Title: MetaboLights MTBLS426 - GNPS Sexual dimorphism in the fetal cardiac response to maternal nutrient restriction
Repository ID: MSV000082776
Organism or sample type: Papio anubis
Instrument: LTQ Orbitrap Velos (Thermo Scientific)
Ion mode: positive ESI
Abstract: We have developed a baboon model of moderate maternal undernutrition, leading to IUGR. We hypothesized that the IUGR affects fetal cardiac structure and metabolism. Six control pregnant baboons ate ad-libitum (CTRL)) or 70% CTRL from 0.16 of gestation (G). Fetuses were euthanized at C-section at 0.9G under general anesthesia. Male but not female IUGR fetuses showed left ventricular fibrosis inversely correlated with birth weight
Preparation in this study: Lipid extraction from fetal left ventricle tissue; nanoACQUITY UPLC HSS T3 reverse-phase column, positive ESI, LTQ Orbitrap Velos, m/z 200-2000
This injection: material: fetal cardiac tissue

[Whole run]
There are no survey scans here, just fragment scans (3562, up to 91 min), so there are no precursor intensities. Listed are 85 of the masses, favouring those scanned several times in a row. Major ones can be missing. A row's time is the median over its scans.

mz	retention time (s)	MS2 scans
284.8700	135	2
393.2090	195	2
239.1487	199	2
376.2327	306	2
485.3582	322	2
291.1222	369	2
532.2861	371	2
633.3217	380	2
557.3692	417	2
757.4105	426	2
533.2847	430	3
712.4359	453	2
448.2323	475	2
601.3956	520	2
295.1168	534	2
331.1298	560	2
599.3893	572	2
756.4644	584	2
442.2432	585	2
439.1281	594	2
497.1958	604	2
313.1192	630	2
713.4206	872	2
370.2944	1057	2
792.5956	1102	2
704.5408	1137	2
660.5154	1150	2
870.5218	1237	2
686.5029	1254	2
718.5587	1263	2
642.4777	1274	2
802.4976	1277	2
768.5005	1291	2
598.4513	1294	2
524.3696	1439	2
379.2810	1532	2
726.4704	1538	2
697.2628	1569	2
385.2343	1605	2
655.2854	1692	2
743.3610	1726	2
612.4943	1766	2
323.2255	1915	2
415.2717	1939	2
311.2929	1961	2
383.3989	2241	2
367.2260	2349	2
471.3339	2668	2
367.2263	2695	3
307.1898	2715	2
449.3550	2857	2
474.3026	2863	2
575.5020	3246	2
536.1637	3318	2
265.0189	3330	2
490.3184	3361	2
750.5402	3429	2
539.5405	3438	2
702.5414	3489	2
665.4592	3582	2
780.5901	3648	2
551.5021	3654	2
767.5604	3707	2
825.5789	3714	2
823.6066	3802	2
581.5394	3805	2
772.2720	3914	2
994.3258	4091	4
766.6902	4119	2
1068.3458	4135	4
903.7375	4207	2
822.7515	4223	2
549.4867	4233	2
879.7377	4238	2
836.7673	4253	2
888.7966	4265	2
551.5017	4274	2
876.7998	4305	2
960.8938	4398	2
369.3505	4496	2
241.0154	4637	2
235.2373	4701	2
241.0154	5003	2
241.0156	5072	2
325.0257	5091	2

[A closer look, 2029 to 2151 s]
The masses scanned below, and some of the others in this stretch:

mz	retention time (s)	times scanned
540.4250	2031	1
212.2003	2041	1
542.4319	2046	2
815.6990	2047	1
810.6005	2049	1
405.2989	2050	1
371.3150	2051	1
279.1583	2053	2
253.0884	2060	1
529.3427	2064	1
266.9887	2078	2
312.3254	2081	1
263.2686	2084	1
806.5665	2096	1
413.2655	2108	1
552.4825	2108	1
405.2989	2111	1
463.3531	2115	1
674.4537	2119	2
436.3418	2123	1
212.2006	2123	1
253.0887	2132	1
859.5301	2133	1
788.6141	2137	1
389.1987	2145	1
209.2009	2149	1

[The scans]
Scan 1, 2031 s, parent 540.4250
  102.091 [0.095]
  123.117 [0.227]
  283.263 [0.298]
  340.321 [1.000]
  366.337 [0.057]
Composition C31H58NO6+; not identified further. Likely class: Fatty Acyls.
Peaks: m/z 102.091 C5H12NO+; m/z 123.117 C9H15+; m/z 283.263 C18H35O2+; m/z 340.321 C21H42NO2+; m/z 366.337 C23H44NO2+

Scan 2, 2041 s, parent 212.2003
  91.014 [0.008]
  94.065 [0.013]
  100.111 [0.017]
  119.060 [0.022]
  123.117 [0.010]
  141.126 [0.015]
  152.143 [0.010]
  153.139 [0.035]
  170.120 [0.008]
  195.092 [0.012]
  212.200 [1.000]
Ion C13H26NO+, likely [M+H]+ of C13H25NO; structure open.

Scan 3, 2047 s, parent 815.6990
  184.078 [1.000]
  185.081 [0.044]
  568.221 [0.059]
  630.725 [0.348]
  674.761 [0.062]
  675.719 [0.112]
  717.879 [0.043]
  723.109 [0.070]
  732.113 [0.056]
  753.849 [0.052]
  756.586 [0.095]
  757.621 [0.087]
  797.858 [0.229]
Tentative composition C47H96N2O6P+. Some main peaks are unassigned, so the spectrum may be mixed.

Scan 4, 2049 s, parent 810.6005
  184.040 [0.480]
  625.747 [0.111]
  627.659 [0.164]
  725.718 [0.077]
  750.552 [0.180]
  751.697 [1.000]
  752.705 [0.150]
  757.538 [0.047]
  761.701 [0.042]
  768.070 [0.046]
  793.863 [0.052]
Tentative composition C46H85NO8P+. Some main peaks are unassigned, so the spectrum may be mixed.

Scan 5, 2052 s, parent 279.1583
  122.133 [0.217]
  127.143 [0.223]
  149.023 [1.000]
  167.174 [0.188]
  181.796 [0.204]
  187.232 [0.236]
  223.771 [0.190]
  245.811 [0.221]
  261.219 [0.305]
Ion C16H23O4+, likely [M+H]+ of C16H22O4; structure open.

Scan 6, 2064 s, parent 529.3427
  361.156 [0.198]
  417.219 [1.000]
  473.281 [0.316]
Tentative composition C32H50O4P+.
Peaks: m/z 361.156 C20H26O4P+; m/z 417.219 C24H34O4P+; m/z 473.281 C28H42O4P+

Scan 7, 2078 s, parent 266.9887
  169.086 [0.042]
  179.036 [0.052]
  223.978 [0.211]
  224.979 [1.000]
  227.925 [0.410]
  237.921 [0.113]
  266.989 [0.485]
Likely inorganic or metal-containing ion.

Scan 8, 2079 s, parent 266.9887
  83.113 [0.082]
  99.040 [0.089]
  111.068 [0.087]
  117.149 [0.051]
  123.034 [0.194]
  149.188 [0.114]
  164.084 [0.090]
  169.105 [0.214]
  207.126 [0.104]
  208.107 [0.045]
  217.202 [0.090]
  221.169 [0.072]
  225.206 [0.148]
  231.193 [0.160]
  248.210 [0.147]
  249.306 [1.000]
Likely inorganic or metal-containing ion. This scan alone may not settle the call.

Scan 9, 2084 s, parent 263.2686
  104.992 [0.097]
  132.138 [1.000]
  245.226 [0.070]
Tentative composition C14H35N2O2+.
Peaks: m/z 132.138 C7H18NO+

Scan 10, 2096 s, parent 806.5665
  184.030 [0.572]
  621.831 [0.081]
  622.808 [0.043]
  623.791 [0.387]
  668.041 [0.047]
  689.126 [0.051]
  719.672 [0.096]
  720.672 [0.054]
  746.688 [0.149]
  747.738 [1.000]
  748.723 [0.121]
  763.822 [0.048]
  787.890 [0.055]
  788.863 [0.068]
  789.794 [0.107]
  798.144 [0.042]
Tentative composition C46H81NO8P+. Some main peaks are unassigned, so the spectrum may be mixed.

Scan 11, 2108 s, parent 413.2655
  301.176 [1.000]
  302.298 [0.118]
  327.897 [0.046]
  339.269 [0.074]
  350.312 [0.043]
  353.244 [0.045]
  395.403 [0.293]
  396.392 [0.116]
Tentative composition C24H38NaO4+. Likely class: Phenol esters.
Peaks: m/z 301.176 C17H26NaO3+; m/z 339.269 C24H35O+; m/z 353.244 C22H34NaO2+

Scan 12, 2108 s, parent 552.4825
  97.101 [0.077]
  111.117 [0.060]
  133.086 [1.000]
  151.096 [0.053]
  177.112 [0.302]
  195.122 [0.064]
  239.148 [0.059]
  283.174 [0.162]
[M+NH4]+ of C30H62O7; a weak lead is CCCCCCCCCCCCCCCCCCOCCOCCOCCOCCOCCOCCO or something close to it. Likely class: Organooxygen compounds.
Peaks: m/z 97.101 C7H13+; m/z 111.117 C8H15+; m/z 151.096 C6H15O4+; m/z 195.122 C8H19O5+; m/z 239.148 C10H23O6+; m/z 283.174 C12H27O7+

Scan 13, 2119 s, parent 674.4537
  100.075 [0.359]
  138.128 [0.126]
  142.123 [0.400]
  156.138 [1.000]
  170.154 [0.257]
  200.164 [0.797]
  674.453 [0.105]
Low-mass fragments fit 170.154 C10H20NO+, 156.138 C9H18NO+, 142.123 C8H16NO+, 138.128 C9H16N+.

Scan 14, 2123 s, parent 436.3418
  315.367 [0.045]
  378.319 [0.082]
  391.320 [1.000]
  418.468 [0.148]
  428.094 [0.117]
Tentatively Maxacalcitol, C=C1C(=CC=C2CCCC3(C)C2CCC3C(C)OCCC(C)(C)O)CC(O)CC1O (C26H42O4, [M+NH4]+).
Peaks: m/z 391.320 C25H43O3+
Candidates for C26H42O4 [M+NH4]+, with the chance of each: 58% Maxacalcitol, C=C1C(=CC=C2CCCC3(C)C2CCC3C(C)OCCC(C)(C)O)CC(O)CC1O; 42% not listed

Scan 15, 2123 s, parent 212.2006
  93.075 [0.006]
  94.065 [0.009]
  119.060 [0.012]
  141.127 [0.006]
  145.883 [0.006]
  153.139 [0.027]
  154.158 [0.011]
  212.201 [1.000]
Low-mass fragments fit 154.158 C10H20N+, 153.139 C9H17N2+.

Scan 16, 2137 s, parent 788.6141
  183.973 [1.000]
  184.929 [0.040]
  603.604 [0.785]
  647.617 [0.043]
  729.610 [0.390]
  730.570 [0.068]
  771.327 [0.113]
Tentative composition C44H87NO8P+.

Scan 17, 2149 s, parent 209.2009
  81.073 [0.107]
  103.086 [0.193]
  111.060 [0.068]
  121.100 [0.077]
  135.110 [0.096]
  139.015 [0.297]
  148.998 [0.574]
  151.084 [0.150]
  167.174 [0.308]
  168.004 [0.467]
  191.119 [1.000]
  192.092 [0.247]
Low-mass fragments fit 121.100 C9H13+.

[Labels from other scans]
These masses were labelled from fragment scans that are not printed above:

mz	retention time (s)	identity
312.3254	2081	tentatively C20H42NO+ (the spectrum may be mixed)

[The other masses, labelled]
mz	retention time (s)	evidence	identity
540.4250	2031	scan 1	C31H58NO6+
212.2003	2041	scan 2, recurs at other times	probably C13H25NO [M+H]+ (perhaps background, or a peak's tail)
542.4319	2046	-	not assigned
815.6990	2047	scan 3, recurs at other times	tentatively C47H96N2O6P+ (the spectrum may be mixed) (perhaps background, or a peak's tail)
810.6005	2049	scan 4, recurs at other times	tentatively C46H85NO8P+ (the spectrum may be mixed) (perhaps background, or a peak's tail)
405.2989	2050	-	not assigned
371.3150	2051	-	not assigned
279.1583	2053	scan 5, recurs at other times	probably C16H22O4 [M+H]+ (perhaps background, or a peak's tail)
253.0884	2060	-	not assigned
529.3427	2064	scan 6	tentatively C32H50O4P+
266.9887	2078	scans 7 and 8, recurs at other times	probably an inorganic or metal-containing ion (perhaps background, or a peak's tail)
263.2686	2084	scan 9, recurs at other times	tentatively C14H35N2O2+ (perhaps background, or a peak's tail)
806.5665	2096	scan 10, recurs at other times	tentatively C46H81NO8P+ (the spectrum may be mixed) (perhaps background, or a peak's tail)
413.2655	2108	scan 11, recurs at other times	tentatively C24H38NaO4+ (perhaps background, or a peak's tail)
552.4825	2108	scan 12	tentatively CCCCCCCCCCCCCCCCCCOCCOCCOCCOCCOCCOCCO or an isomer, C30H62O7 [M+NH4]+, usually a lab contaminant
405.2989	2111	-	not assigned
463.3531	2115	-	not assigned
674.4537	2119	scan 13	not assigned
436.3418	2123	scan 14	tentatively Maxacalcitol, C26H42O4 [M+NH4]+
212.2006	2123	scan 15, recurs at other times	not assigned (perhaps background, or a peak's tail)
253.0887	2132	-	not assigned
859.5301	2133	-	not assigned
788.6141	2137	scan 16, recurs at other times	tentatively C44H87NO8P+ (perhaps background, or a peak's tail)
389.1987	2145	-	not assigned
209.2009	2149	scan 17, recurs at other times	not assigned (perhaps background, or a peak's tail)